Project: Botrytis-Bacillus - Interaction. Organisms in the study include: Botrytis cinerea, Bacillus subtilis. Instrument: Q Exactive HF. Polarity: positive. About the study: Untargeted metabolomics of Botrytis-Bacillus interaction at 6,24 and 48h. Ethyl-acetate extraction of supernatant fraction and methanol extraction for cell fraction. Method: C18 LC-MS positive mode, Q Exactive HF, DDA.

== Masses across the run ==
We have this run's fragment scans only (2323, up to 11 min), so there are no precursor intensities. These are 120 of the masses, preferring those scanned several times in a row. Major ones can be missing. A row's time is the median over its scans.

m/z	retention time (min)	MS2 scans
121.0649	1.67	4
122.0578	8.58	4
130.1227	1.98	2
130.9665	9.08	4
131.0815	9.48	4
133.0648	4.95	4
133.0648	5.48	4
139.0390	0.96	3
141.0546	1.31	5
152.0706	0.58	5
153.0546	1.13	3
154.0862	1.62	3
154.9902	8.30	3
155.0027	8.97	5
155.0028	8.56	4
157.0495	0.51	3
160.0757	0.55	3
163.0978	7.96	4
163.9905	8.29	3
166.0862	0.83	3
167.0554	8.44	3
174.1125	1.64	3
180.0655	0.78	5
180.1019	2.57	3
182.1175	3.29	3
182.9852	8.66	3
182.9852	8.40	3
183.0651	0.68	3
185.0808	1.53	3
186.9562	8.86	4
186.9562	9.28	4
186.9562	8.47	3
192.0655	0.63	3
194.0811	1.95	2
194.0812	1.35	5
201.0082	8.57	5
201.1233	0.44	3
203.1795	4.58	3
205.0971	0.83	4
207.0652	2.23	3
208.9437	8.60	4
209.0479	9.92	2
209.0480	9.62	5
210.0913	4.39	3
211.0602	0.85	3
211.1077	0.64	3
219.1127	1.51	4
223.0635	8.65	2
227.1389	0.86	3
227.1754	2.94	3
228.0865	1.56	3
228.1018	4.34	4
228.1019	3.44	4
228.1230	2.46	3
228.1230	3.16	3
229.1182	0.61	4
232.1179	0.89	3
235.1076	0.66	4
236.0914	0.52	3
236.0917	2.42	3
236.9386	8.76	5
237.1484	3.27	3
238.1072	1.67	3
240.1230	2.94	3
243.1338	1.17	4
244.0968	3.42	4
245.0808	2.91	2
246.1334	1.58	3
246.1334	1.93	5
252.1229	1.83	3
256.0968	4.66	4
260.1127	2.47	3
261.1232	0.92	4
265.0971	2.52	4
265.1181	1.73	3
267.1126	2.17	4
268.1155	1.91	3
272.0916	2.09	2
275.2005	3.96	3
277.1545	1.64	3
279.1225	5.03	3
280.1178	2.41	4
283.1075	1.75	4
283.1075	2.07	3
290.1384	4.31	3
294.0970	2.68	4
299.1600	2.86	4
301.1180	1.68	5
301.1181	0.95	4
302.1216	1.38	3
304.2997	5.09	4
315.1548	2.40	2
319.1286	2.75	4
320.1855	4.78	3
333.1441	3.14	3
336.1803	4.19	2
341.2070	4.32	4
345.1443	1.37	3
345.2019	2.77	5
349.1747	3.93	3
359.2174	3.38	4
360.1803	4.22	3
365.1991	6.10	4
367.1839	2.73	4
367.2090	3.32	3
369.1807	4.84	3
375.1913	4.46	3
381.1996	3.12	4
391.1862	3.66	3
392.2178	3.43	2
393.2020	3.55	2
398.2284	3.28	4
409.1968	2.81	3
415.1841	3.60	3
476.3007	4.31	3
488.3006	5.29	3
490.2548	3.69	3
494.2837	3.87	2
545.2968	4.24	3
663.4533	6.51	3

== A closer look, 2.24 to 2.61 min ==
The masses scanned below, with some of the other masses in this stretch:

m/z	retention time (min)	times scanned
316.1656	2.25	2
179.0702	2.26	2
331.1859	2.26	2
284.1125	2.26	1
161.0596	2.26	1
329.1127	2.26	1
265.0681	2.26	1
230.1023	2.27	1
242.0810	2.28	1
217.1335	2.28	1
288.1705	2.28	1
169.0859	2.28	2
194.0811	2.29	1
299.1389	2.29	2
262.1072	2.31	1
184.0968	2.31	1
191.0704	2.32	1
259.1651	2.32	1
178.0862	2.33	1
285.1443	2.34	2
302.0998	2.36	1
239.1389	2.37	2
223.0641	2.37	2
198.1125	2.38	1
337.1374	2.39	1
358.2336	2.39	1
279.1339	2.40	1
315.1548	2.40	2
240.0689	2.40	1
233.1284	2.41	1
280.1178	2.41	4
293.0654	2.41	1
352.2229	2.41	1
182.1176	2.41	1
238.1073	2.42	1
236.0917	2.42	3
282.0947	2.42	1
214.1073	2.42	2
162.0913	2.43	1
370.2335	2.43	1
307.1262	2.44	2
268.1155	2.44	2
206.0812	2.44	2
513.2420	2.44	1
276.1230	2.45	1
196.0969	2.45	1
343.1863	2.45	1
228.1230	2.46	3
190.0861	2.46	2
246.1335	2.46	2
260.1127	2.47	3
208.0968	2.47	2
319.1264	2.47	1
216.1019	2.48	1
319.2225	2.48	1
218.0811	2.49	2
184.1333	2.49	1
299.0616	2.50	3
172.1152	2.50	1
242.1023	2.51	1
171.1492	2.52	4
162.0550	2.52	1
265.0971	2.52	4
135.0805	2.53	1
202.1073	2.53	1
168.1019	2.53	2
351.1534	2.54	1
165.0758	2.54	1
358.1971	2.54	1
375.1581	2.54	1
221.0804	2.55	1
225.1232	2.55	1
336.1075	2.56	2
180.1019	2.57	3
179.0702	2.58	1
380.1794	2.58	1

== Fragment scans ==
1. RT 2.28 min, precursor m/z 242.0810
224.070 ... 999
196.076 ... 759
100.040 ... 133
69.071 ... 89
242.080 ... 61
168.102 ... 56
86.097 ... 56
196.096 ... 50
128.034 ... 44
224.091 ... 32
C14H12NO3+; most likely C14H11NO3 as [M+H]+. No structure assigned. Estimated probability 0.95.
Ranked candidates for C14H11NO3 [M+H]+: 2-(2-formylanilino)benzoic acid, O=Cc1ccccc1Nc1ccccc1C(=O)O (0.48) | 2-(10H-phenoxazin-1-yl)acetic acid, O=C(O)Cc1cccc2c1Nc1ccccc1O2 (0.03) | other (0.49)
Assigned peaks: 100.040 C4H6NO2+ | 128.034 C5H6NO3+ | 196.076 C13H10NO+ (CH2O2 lost) | 224.070 C14H10NO2+ (H2O lost) | 242.080 C14H12NO3+ precursor

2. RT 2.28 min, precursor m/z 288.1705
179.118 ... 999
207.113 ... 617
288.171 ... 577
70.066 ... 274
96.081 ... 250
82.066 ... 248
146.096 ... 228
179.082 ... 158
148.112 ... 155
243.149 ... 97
Composition C16H22N3O2+; not identified further. Estimated probability 0.95.
Assigned peaks: 70.066 C4H8N+ | 82.066 C5H8N+ | 96.081 C6H10N+ | 146.096 C10H12N+ | 148.112 C10H14N+ | 179.082 C9H11N2O2+ | 179.118 C10H15N2O+ | 207.113 C11H15N2O2+ (C5H7N lost) | 243.149 C15H19N2O+ (CH3NO lost) | 288.171 C16H22N3O2+ precursor

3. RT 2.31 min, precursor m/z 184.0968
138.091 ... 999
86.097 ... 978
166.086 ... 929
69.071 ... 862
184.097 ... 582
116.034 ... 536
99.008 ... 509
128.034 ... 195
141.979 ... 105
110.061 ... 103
Composition C9H14NO3+; not identified further. May be an in-source fragment. Estimated probability 1.00.
Assigned peaks: 69.071 C5H9+ | 86.097 C5H12N+ (C4H2O3 lost) | 99.008 C4H3O3+ (C5H11N lost) | 110.061 C6H8NO+ (C3H6O2 lost) | 116.034 C4H6NO3+ (C5H8 lost) | 128.034 C5H6NO3+ (C4H8 lost) | 138.091 C8H12NO+ (CH2O2 lost) | 166.086 C9H12NO2+ (H2O lost) | 184.097 C9H14NO3+ precursor

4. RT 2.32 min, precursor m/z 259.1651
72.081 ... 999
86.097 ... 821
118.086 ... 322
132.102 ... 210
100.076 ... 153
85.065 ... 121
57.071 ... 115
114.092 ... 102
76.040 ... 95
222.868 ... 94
C12H23N2O4+; most likely C12H22N2O4 as [M+H]+. No structure assigned. Estimated probability 0.96. Class: Carboxylic acids and derivatives.
Ranked candidates for C12H22N2O4 [M+H]+: CCC(C)C(NC(=O)C(NC=O)C(C)C)C(=O)O (in silico) (0.07) | CCC(C)C(NC=O)C(=O)NC(C(=O)O)C(C)C (in silico) (0.03) | other (0.90)
Assigned peaks: 57.071 C4H9+ | 72.081 C4H10N+ | 76.040 C2H6NO2+ | 85.065 C5H9O+ | 86.097 C5H12N+ | 100.076 C5H10NO+ | 114.092 C6H12NO+ | 118.086 C5H12NO2+ | 132.102 C6H14NO2+

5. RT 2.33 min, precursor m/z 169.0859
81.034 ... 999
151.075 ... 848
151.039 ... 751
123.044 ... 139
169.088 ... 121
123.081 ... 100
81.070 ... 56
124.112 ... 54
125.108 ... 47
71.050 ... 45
C9H13O3+; most likely C9H12O3 as [M+H]+. No structure assigned. Estimated probability 0.97.
Ranked candidates for C9H12O3 [M+H]+: Furfuryl butyrate, CCCC(=O)OCc1ccco1 (0.34) | other (0.66)
Assigned peaks: 71.050 C4H7O+ (C5H6O2 lost) | 81.034 C5H5O+ (C4H8O2 lost) | 81.070 C6H9+ (C3H4O3 lost) | 123.044 C7H7O2+ (C2H6O lost) | 123.081 C8H11O+ (CH2O2 lost) | 151.075 C9H11O2+ (H2O lost) | 169.088 C9H13O3+ precursor

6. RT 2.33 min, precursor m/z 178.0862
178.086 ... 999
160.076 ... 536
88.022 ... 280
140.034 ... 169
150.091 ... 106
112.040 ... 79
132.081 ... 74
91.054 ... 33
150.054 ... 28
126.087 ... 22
Composition C10H12NO2+; not identified further. Estimated probability 0.99.
Assigned peaks: 91.054 C7H7+ (C3H5NO2 lost) | 112.040 C5H6NO2+ (C5H6 lost) | 132.081 C9H10N+ (CH2O2 lost) | 150.091 C9H12NO+ (CO lost) | 160.076 C10H10NO+ (H2O lost) | 178.086 C10H12NO2+ precursor

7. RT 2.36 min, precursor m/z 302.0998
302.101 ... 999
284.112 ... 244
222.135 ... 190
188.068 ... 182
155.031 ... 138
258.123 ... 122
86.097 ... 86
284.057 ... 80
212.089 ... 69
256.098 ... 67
Tentative composition C14H17NNaO5+. A better scan would help confirm this.

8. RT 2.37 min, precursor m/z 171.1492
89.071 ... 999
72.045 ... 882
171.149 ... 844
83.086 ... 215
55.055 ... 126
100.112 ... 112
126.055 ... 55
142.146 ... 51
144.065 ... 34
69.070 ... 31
C9H19N2O+; most likely C9H18N2O as [M+H]+. No structure assigned. Estimated probability 0.89.
Ranked candidates for C9H18N2O [M+H]+: 3-Cyclohexyl-1,1-dimethylurea, CN(C)C(=O)NC1CCCCC1 (0.28) | other (0.72)
Assigned peaks: 55.055 C4H7+ | 72.045 C3H6NO+ (C6H13N lost) | 83.086 C6H11+ (C3H8N2O lost) | 89.071 C3H9N2O+ (C6H10 lost) | 100.112 C6H14N+ (C3H5NO lost) | 171.149 C9H19N2O+ precursor

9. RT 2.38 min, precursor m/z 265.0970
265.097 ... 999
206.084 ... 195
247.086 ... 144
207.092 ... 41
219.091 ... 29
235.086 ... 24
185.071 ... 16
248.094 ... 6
[M+H]+ of C16H12N2O2, probably Perlolyrine, OCc1ccc(-c2nccc3c2[nH]c2ccccc23)o1. Estimated probability 0.74.
Ranked candidates for C16H12N2O2 [M+H]+: Perlolyrine, OCc1ccc(-c2nccc3c2[nH]c2ccccc23)o1 (0.74) | other (0.26)
Assigned peaks: 185.071 C11H9N2O+ (C5H4O lost) | 206.084 C14H10N2+• | 207.092 C14H11N2+ (C2H2O2 lost) | 219.091 C15H11N2+ (CH2O2 lost) | 235.086 C15H11N2O+ (CH2O lost) | 247.086 C16H11N2O+ (H2O lost) | 265.097 C16H13N2O2+ precursor

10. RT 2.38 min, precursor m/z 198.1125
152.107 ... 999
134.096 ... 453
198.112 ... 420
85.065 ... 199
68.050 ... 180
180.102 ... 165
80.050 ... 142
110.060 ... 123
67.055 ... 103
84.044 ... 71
C10H16NO3+; most likely C10H15NO3 as [M+H]+. No structure assigned. Estimated probability 0.94.
Ranked candidates for C10H15NO3 [M+H]+: O=C(O)C(O)CCCCn1cccc1 (in silico) (0.14) | other (0.86)
Assigned peaks: 67.055 C5H7+ | 68.050 C4H6N+ | 80.050 C5H6N+ | 84.044 C4H6NO+ | 85.065 C5H9O+ | 110.060 C6H8NO+ (C4H8O2 lost) | 134.096 C9H12N+ (CH2O2 + H2O lost) | 152.107 C9H14NO+ (CH2O2 lost) | 180.102 C10H14NO2+ (H2O lost) | 198.112 C10H16NO3+ precursor

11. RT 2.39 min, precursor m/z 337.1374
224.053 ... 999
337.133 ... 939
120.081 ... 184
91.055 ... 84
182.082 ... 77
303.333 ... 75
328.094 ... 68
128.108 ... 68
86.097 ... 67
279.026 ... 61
Candidate ion formulas, none certain: C20H21N2OS+ 0.09. Small ions: 128.108 C7H14NO+, 91.055 C7H7+, 86.097 C5H12N+.

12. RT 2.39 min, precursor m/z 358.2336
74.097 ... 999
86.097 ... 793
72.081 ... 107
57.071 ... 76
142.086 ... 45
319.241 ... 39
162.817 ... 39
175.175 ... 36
Candidate ion formulas, none certain: C17H32N3O5+ 0.74. The first would be C17H31N3O5 as [M+H]+. Under C17H32N3O5+: fragments: 142.086 C7H12NO2+, 86.097 C5H12N+, 74.097 C4H12N+, 72.081 C4H10N+, 57.071 C4H9+.

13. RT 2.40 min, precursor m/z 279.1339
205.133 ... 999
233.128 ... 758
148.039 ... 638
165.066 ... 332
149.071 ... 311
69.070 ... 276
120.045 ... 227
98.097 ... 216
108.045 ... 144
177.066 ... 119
Tentative composition C14H19N2O4+. Estimated probability 0.69.
Assigned peaks: 69.070 C5H9+ | 98.097 C6H12N+ | 108.045 C6H6NO+ | 120.045 C7H6NO+ | 148.039 C8H6NO2+ | 149.071 C8H9N2O+ | 165.066 C8H9N2O2+ | 177.066 C9H9N2O2+ | 205.133 C12H17N2O+ (C2H2O3 lost) | 233.128 C13H17N2O2+ (CH2O2 lost)

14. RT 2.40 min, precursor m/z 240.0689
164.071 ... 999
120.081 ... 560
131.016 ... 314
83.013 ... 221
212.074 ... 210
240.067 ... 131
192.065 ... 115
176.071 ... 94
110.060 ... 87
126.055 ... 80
Tentative composition C11H14NO3S+. Estimated probability 0.58.
Ranked candidates for C11H13NO3S [M+H]+: CSCCC1C(=O)OCc2ccc(C=O)n21 (0.10) | other (0.90)
Assigned peaks: 83.013 C4H3O2+ | 110.060 C6H8NO+ | 120.081 C8H10N+ | 126.055 C6H8NO2+ | 131.016 C5H7O2S+ | 164.071 C9H10NO2+ (C2H4OS lost) | 176.071 C10H10NO2+ (CH4OS lost) | 192.065 C10H10NO3+ (CH4S lost) | 212.074 C10H14NO2S+ (CO lost) | 240.067 C11H14NO3S+ precursor

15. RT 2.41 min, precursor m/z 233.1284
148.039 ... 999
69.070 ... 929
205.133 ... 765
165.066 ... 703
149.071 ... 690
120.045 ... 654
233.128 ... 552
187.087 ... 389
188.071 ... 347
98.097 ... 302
Tentative composition C13H17N2O2+. Estimated probability 0.63.
Assigned peaks: 69.070 C5H9+ | 98.097 C6H12N+ | 120.045 C7H6NO+ | 148.039 C8H6NO2+ (C5H11N lost) | 149.071 C8H9N2O+ (C5H8O lost) | 165.066 C8H9N2O2+ (C5H8 lost) | 187.087 C11H11N2O+ (C2H6O lost) | 188.071 C11H10NO2+ (C2H7N lost) | 205.133 C12H17N2O+ (CO lost) | 233.128 C13H17N2O2+ precursor

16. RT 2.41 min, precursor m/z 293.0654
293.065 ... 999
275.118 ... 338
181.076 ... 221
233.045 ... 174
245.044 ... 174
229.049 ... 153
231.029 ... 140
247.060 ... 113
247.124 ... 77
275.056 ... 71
Neutral losses: H2O to 275.056, CH2O2 to 247.060, C2H4O2 to 233.045, CH2O2 + H2O to 229.049.

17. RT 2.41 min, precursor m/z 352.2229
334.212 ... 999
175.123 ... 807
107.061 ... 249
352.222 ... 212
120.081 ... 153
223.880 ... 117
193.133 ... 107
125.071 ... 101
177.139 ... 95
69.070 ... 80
C18H30N3O4+; most likely C18H29N3O4 as [M+H]+. No structure assigned. Estimated probability 0.88. Class: Carboxylic acids and derivatives.
Assigned peaks: 69.070 C5H9+ | 107.061 C6H7N2+ | 120.081 C8H10N+ | 125.071 C6H9N2O+ | 175.123 C11H15N2+ | 177.139 C11H17N2+ | 193.133 C11H17N2O+ | 334.212 C18H28N3O3+ (H2O lost) | 352.222 C18H30N3O4+ precursor

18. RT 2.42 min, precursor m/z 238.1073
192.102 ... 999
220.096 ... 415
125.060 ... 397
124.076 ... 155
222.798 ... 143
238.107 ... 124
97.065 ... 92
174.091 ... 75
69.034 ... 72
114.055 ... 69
Composition C12H16NO4+; not identified further. Estimated probability 1.00.
Assigned peaks: 69.034 C4H5O+ | 97.065 C6H9O+ | 114.055 C5H8NO2+ | 124.076 C7H10NO+ | 125.060 C7H9O2+ | 174.091 C11H12NO+ (CH2O2 + H2O lost) | 192.102 C11H14NO2+ (CH2O2 lost) | 220.096 C12H14NO3+ (H2O lost) | 238.107 C12H16NO4+ precursor

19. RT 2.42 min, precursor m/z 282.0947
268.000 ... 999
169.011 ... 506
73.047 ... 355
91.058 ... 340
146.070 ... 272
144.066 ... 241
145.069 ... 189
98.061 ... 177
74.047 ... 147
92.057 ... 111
Composition C11H17NNaO6+; not identified further. Another ion of the same compound would help confirm this. Some main peaks are unassigned, so the spectrum may be mixed.

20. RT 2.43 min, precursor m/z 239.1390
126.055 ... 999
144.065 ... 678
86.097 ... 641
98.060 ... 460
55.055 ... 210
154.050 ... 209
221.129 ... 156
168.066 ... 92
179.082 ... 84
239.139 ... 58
Composition C12H19N2O3+; not identified further. Estimated probability 0.99. Class: Carboxylic acids and derivatives.
Assigned peaks: 55.055 C4H7+ | 86.097 C5H12N+ | 98.060 C5H8NO+ | 126.055 C6H8NO2+ | 144.065 C6H10NO3+ (C6H9N lost) | 154.050 C7H8NO3+ (C5H11N lost) | 168.066 C8H10NO3+ (C4H9N lost) | 179.082 C9H11N2O2+ (C3H8O lost) | 221.129 C12H17N2O2+ (H2O lost) | 239.139 C12H19N2O3+ precursor

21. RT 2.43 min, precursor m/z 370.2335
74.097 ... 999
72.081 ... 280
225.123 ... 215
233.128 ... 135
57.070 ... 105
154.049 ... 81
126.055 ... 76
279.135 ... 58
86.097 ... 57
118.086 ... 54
Composition C18H32N3O5+; not identified further. Another ion of the same compound would help confirm this. Estimated probability 0.93.
Assigned peaks: 57.070 C4H9+ | 72.081 C4H10N+ | 74.097 C4H12N+ | 86.097 C5H12N+ | 118.086 C5H12NO2+ | 126.055 C6H8NO2+ | 225.123 C11H17N2O3+

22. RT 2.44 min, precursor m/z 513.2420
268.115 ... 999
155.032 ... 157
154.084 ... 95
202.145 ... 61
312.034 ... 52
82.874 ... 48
C22H38N2NaO10+; most likely C11H19NO5 as [2M+Na]+. No structure assigned. Estimated probability 0.92. Class: Carboxylic acids and derivatives. Another ion of the same compound would help confirm this.
Assigned peaks: 154.084 C6H13NNaO2+ | 155.032 C5H8NaO4+ | 202.145 C10H20NO3+ | 268.115 C11H19NNaO5+ | 312.034 C10H11NNaO9+

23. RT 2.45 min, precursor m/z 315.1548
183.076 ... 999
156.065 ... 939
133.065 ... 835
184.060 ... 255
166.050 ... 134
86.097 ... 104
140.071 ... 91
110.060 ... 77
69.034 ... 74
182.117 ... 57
Tentative composition C14H23N2O6+. Estimated probability 0.76.
Assigned peaks: 69.034 C4H5O+ | 86.097 C5H12N+ | 110.060 C6H8NO+ | 133.065 C9H9O+ | 140.071 C7H10NO2+ | 156.065 C7H10NO3+ | 166.050 C8H8NO3+ | 182.117 C10H16NO2+ | 183.076 C8H11N2O3+ | 184.060 C8H10NO4+

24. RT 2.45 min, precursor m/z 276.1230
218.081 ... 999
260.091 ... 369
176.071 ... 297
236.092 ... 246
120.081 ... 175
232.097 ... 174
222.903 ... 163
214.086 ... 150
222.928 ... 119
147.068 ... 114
C15H18NO4+; most likely C15H17NO4 as [M+H]+. No structure assigned. Estimated probability 0.80.
Assigned peaks: 120.081 C8H10N+ | 147.068 C9H9NO+• | 176.071 C10H10NO2+ | 214.086 C13H12NO2+ (C2H6O2 lost) | 218.081 C12H12NO3+ (C3H6O lost) | 232.097 C13H14NO3+ (C2H4O lost) | 236.092 C12H14NO4+ (C3H4 lost) | 260.091 C14H14NO4+ (CH4 lost)

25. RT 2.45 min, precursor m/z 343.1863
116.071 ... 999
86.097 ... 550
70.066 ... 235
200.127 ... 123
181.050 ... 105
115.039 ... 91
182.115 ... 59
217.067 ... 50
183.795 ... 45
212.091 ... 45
C16H27N2O6+; most likely C16H26N2O6 as [M+H]+. No structure assigned. Estimated probability 0.98. Class: Carboxylic acids and derivatives.
Ranked candidates for C16H26N2O6 [M+H]+: CCC(C)C(NC(=O)CCCC(=O)O)C(=O)N1CCCC1C(=O)O (in silico) (0.12) | other (0.88)
Assigned peaks: 70.066 C4H8N+ | 86.097 C5H12N+ | 115.039 C5H7O3+ | 116.071 C5H10NO2+ | 181.050 C9H9O4+ | 212.091 C10H14NO4+

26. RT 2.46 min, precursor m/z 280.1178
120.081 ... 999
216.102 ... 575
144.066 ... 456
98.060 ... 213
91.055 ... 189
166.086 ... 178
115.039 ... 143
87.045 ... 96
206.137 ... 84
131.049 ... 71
C14H18NO5+; most likely C14H17NO5 as [M+H]+. No structure assigned. Estimated probability 0.98. Class: Carboxylic acids and derivatives.
Ranked candidates for C14H17NO5 [M+H]+: 2-[(2-phenylacetyl)amino]hexanedioic acid, O=C(O)CCCC(NC(=O)Cc1ccccc1)C(=O)O (0.17) | 5-[[(1S)-1-carboxy-2-phenylethyl]amino]-5-oxopentanoic acid, O=C(O)CCCC(=O)NC(Cc1ccccc1)C(=O)O (0.03) | other (0.80)
Assigned peaks: 87.045 C4H7O2+ | 91.055 C7H7+ | 98.060 C5H8NO+ | 115.039 C5H7O3+ | 120.081 C8H10N+ | 131.049 C9H7O+ | 144.066 C6H10NO3+ | 166.086 C9H12NO2+ | 216.102 C13H14NO2+ (CH2O2 + H2O lost)

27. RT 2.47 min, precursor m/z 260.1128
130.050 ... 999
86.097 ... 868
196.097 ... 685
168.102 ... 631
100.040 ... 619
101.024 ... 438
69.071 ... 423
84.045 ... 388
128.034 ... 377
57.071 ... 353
C11H18NO6+; most likely C11H17NO6 as [M+H]+. No structure assigned. Estimated probability 0.97. Class: Carboxylic acids and derivatives.
Ranked candidates for C11H17NO6 [M+H]+: CC(C)CC(NC(=O)C(=O)CCC(=O)O)C(=O)O (in silico) (0.07) | CCC(C)C(NC(=O)C(=O)CCC(=O)O)C(=O)O (in silico) (0.04) | other (0.89)
Assigned peaks: 57.071 C4H9+ | 69.071 C5H9+ | 84.045 C4H6NO+ | 86.097 C5H12N+ | 100.040 C4H6NO2+ | 101.024 C4H5O3+ | 128.034 C5H6NO3+ | 130.050 C5H8NO3+ | 168.102 C9H14NO2+ (C2H4O4 lost) | 196.097 C10H14NO3+ (CH2O2 + H2O lost)

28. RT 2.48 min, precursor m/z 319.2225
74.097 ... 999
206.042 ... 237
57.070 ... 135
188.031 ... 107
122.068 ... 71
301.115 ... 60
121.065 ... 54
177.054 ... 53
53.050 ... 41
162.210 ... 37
Candidate ion formulas, none certain: C15H31N2O5+ 0.53. The first would be C15H30N2O5 as [M+H]+. Under C15H31N2O5+: assigned ions: 121.065 C8H9O+, 74.097 C4H12N+, 57.070 C4H9+.

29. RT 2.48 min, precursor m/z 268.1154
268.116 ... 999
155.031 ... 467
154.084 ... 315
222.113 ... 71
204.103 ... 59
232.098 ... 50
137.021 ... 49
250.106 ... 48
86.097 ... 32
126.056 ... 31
Appears at about the same time as scan 22, and the two masses fit one molecule, C11H19NO5, as [2M+Na]+ there and [M+Na]+ here. The ion is then C11H19NNaO5+.
Assigned peaks: 86.097 C5H12N+ | 126.056 C6H8NO2+ | 137.021 C5H6NaO3+ | 154.084 C6H13NNaO2+ | 155.031 C5H8NaO4+ | 250.106 C11H17NNaO4+ (H2O lost) | 268.116 C11H19NNaO5+ precursor

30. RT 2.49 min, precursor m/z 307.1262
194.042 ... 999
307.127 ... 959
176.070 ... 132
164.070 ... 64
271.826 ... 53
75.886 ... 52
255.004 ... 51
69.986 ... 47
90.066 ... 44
Tentative composition C13H20N2NaO5+. A better scan would help confirm this. Estimated probability 0.78.
Assigned peaks: 164.070 C9H10NO2+ | 194.042 C7H9NNaO4+ | 307.127 C13H20N2NaO5+ precursor

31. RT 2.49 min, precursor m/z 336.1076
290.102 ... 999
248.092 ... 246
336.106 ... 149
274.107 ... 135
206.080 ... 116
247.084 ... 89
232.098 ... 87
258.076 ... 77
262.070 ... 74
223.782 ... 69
C16H18NO7+; most likely C16H17NO7 as [M+H]+. No structure assigned. Estimated probability 0.96.
Ranked candidates for C16H17NO7 [M+H]+: Salfredin A7, CC(C(=O)O)C1Cc2c(cc3c(c2O)CN(C(C)C(=O)O)C3=O)O1 (0.19) | other (0.81)
Assigned peaks: 232.098 C13H14NO3+ | 248.092 C13H14NO4+ (C3H4O3 lost) | 258.076 C14H12NO4+ (C2H6O3 lost) | 274.107 C15H16NO4+ (CH2O3 lost) | 290.102 C15H16NO5+ (CH2O2 lost) | 336.106 C16H18NO7+ precursor

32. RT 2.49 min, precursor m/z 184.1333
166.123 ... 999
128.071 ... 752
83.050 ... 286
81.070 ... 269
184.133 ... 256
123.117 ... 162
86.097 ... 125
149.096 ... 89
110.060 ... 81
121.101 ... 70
Composition C10H18NO2+; not identified further. Estimated probability 1.00.
Assigned peaks: 81.070 C6H9+ | 83.050 C5H7O+ | 86.097 C5H12N+ (C5H6O2 lost) | 110.060 C6H8NO+ (C4H10O lost) | 121.101 C9H13+ (CH5NO2 lost) | 123.117 C9H15+ (CH3NO2 lost) | 128.071 C6H10NO2+ (C4H8 lost) | 149.096 C10H13O+ (H2O + NH3 lost) | 166.123 C10H16NO+ (H2O lost) | 184.133 C10H18NO2+ precursor

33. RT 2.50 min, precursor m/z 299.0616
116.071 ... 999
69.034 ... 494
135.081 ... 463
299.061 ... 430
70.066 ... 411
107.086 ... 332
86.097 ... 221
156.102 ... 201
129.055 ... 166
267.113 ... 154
Small ions: 86.097 C5H12N+. Often a marker: 86.097 (leucine or isoleucine immonium); isomers are possible.

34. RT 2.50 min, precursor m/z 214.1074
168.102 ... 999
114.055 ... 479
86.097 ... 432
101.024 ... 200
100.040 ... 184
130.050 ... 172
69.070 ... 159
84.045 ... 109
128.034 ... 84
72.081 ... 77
Composition C10H16NO4+; not identified further. Estimated probability 1.00.
Assigned peaks: 69.070 C5H9+ | 72.081 C4H10N+ | 84.045 C4H6NO+ | 86.097 C5H12N+ | 100.040 C4H6NO2+ | 101.024 C4H5O3+ | 114.055 C5H8NO2+ | 128.034 C5H6NO3+ (C5H10O lost) | 130.050 C5H8NO3+ (C5H8O lost) | 168.102 C9H14NO2+ (CH2O2 lost)

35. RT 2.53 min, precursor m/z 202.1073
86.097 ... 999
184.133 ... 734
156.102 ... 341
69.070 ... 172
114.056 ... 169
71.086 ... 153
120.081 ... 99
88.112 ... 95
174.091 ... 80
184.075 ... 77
C9H16NO4+; most likely C9H15NO4 as [M+H]+. No structure assigned. Estimated probability 0.94. Class: Carboxylic acids and derivatives.
Assigned peaks: 69.070 C5H9+ | 71.086 C5H11+ | 86.097 C5H12N+ | 88.112 C5H14N+ | 114.056 C5H8NO2+ (C4H8O2 lost) | 120.081 C8H10N+ | 156.102 C8H14NO2+ (CH2O2 lost)

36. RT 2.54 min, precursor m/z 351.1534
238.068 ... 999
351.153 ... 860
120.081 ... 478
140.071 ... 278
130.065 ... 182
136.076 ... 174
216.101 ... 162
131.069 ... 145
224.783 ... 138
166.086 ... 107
C15H24N2NaO6+; most likely C15H24N2O6 as [M+Na]+. No structure assigned. Another ion of the same compound would help confirm this. Estimated probability 0.74.
Assigned peaks: 120.081 C8H10N+ | 130.065 C9H8N+ | 136.076 C8H10NO+ | 140.071 C7H10NO2+ | 166.086 C9H12NO2+ | 238.068 C9H13NNaO5+ | 351.153 C15H24N2NaO6+ precursor

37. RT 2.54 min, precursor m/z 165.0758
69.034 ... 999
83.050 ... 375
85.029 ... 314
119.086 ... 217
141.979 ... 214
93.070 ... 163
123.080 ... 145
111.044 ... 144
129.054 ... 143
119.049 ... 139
C6H13O5+; most likely C6H12O5 as [M+H]+. No structure assigned. Estimated probability 0.90.
Ranked candidates for C6H12O5 [M+H]+: 2-deoxyglucose, O=CCC(O)C(O)C(O)CO (0.14) | Arabino-2-deoxyhexose, OCC1OC(O)CC(O)C1O (0.06) | 2-[(1R)-1,2-dihydroxyethyl]oxolane-3,4-diol, OCC(O)C1OCC(O)C1O (0.05) | Rhamnose, CC(O)C(O)C(O)C(O)C=O (0.03) | 1,5-anhydro-glucitol, OCC1OCC(O)C(O)C1O (0.03) | other (0.69)
Assigned peaks: 69.034 C4H5O+ | 83.050 C5H7O+ | 85.029 C4H5O2+ | 111.044 C6H7O2+ (3 H2O lost) | 129.054 C6H9O3+ (2 H2O lost)

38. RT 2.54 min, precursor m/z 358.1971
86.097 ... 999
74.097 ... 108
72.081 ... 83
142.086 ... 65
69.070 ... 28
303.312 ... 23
Tentative composition C16H28N3O6+. The call may need more than this one scan. Estimated probability 0.73.
Assigned peaks: 72.081 C4H10N+ | 74.097 C4H12N+ | 86.097 C5H12N+ | 142.086 C7H12NO2+

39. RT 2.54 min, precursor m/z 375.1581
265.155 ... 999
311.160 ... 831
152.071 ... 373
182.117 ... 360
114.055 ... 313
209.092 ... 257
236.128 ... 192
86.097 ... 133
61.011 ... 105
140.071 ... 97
Small ions: 152.071 C8H10NO2+, 140.071 C7H10NO2+, 114.055 C5H8NO2+, 86.097 C5H12N+.

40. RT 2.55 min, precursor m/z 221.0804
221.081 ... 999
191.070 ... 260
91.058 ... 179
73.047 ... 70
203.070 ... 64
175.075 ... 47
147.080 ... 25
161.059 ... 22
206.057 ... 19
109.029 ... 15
C12H13O4+; most likely C12H12O4 as [M+H]+. No structure assigned. Estimated probability 0.91.
Assigned peaks: 109.029 C6H5O2+ | 147.080 C10H11O+ (C2H2O3 lost) | 161.059 C10H9O2+ (C2H4O2 lost) | 175.075 C11H11O2+ (CH2O2 lost) | 191.070 C11H11O3+ (CH2O lost) | 203.070 C12H11O3+ (H2O lost) | 221.081 C12H13O4+ precursor

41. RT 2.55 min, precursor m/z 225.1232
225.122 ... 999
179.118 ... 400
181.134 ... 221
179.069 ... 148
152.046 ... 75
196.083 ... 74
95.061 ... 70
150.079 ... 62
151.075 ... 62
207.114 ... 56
C11H17N2O3+; most likely C11H16N2O3 as [M+H]+. No structure assigned. Estimated probability 0.76.
Assigned peaks: 95.061 C5H7N2+ | 150.079 C8H10N2O+• | 179.118 C10H15N2O+ (CH2O2 lost) | 181.134 C10H17N2O+ (CO2 lost) | 207.114 C11H15N2O2+ (H2O lost) | 225.122 C11H17N2O3+ precursor

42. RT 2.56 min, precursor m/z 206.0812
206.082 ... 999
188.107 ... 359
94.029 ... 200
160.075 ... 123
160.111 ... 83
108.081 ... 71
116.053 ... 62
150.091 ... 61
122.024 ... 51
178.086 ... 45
Composition C11H12NO3+; not identified further. Estimated probability 0.99.
Assigned peaks: 94.029 C5H4NO+ | 108.081 C7H10N+ (C4H2O3 lost) | 122.024 C6H4NO2+ (C5H8O lost) | 150.091 C9H12NO+ (C2O2 lost) | 160.075 C10H10NO+ (CH2O2 lost) | 178.086 C10H12NO2+ (CO lost) | 206.082 C11H12NO3+ precursor

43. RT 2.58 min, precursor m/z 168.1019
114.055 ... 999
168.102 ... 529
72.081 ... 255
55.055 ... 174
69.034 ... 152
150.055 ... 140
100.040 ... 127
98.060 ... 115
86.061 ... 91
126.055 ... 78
Composition C9H14NO2+; not identified further. Estimated probability 0.99.
Ranked candidates for C9H15NO3 [M+H-H2O]+: 1-(2-hydroxybutyl)-3-methylpyrrolidine-2,5-dione, CCC(O)CN1C(=O)CC(C)C1=O (0.13) | CC1CC(=O)N(C(C)(C)CO)C1=O (0.03) | other (0.84)
Assigned peaks: 55.055 C4H7+ | 69.034 C4H5O+ (C5H9NO lost) | 72.081 C4H10N+ (C5H4O2 lost) | 86.061 C4H8NO+ (C5H6O lost) | 98.060 C5H8NO+ (C4H6O lost) | 100.040 C4H6NO2+ (C5H8 lost) | 114.055 C5H8NO2+ (C4H6 lost) | 126.055 C6H8NO2+ (C3H6 lost) | 168.102 C9H14NO2+ precursor

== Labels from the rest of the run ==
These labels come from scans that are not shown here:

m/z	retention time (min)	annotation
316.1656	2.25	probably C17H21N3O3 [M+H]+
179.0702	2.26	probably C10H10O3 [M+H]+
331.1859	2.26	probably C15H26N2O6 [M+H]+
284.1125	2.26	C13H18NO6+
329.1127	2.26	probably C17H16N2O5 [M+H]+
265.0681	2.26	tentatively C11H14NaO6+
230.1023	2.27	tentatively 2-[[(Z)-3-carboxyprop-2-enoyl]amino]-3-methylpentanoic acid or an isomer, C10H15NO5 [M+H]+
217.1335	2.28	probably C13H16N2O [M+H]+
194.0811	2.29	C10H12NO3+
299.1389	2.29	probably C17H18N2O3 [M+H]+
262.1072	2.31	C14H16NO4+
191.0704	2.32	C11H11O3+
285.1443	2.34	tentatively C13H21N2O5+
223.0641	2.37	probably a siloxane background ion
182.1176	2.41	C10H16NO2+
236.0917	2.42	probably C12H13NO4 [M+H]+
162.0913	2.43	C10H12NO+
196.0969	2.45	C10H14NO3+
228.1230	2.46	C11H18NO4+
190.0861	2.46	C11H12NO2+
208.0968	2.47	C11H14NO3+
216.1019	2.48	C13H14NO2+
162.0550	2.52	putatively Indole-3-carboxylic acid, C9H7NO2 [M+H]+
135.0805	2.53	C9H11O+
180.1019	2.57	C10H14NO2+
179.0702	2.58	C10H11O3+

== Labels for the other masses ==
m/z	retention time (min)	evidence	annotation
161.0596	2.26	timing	probably [M+H-H2O]+ of the molecule that gives 179.0702 (C10H10O3)
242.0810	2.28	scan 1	probably C14H11NO3 [M+H]+
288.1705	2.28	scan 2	C16H22N3O2+
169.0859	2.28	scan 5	probably C9H12O3 [M+H]+
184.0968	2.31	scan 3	C9H14NO3+
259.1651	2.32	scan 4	probably C12H22N2O4 [M+H]+
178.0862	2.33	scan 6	C10H12NO2+
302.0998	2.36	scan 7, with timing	probably [M+Na]+ of the molecule that gives 280.1178 (C14H17NO5)
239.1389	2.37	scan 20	C12H19N2O3+
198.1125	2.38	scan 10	probably C10H15NO3 [M+H]+
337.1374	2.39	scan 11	unknown
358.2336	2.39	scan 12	unknown
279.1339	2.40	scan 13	tentatively C14H19N2O4+
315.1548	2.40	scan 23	tentatively C14H23N2O6+
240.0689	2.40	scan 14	tentatively C11H14NO3S+
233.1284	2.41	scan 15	tentatively C13H17N2O2+
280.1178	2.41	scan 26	probably C14H17NO5 [M+H]+
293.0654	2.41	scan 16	unknown
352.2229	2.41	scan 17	probably C18H29N3O4 [M+H]+
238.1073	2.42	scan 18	C12H16NO4+
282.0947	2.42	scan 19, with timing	probably [M+Na]+ of the molecule that gives 260.1127 (C11H17NO6)
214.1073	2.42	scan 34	C10H16NO4+
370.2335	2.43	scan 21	probably C18H32N3O5+
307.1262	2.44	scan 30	tentatively C13H20N2NaO5+
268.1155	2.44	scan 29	probably C11H19NO5 [M+Na]+
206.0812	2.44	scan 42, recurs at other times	C11H12NO3+ (perhaps background, or a peak's tail)
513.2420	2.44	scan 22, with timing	probably [2M+Na]+ of the molecule that gives 268.1155 (C11H19NO5)
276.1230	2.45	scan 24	probably C15H17NO4 [M+H]+
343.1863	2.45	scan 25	probably C16H26N2O6 [M+H]+
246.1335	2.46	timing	probably [M+H]+ of the molecule that gives 268.1155 (C11H19NO5)
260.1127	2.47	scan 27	probably C11H17NO6 [M+H]+
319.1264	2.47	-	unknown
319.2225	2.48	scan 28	unknown
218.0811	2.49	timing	probably [M+H-H2O]+ of the molecule that gives 236.0917 (C12H13NO4)
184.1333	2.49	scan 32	C10H18NO2+
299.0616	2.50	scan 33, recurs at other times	unknown (perhaps background, or a peak's tail)
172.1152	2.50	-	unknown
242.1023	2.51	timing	probably [M+H-H2O]+ of the molecule that gives 260.1127 (C11H17NO6)
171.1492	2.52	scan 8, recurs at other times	probably C9H18N2O [M+H]+ (perhaps background, or a peak's tail)
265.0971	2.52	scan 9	likely Perlolyrine, C16H12N2O2 [M+H]+
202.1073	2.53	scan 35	probably C9H15NO4 [M+H]+
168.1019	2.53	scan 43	C9H14NO2+
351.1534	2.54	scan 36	probably C15H24N2O6 [M+Na]+
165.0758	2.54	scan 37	probably C6H12O5 [M+H]+
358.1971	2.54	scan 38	tentatively C16H28N3O6+
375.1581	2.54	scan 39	unknown
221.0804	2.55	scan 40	probably C12H12O4 [M+H]+
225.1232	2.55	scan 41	probably C11H16N2O3 [M+H]+
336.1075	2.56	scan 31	probably C16H17NO7 [M+H]+
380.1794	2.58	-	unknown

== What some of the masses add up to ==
- At 2.26 min, 2 masses probably come from one molecule, C10H10O3: 179.0702 [M+H]+ and 161.0596 [M+H-H2O]+.
- At 2.41 min, 2 masses probably come from one molecule, C14H17NO5: 280.1178 [M+H]+ and 302.0998 [M+Na]+.
- At 2.42 min, 2 masses probably come from one molecule, C12H13NO4: 236.0917 [M+H]+ and 218.0811 [M+H-H2O]+.
- At 2.44 min, 3 masses probably come from one molecule, C11H19NO5: 268.1155 [M+Na]+, 246.1335 [M+H]+ and 513.2420 [2M+Na]+.
- At 2.47 min, 3 masses probably come from one molecule, C11H17NO6: 260.1127 [M+H]+, 282.0947 [M+Na]+ and 242.1023 [M+H-H2O]+.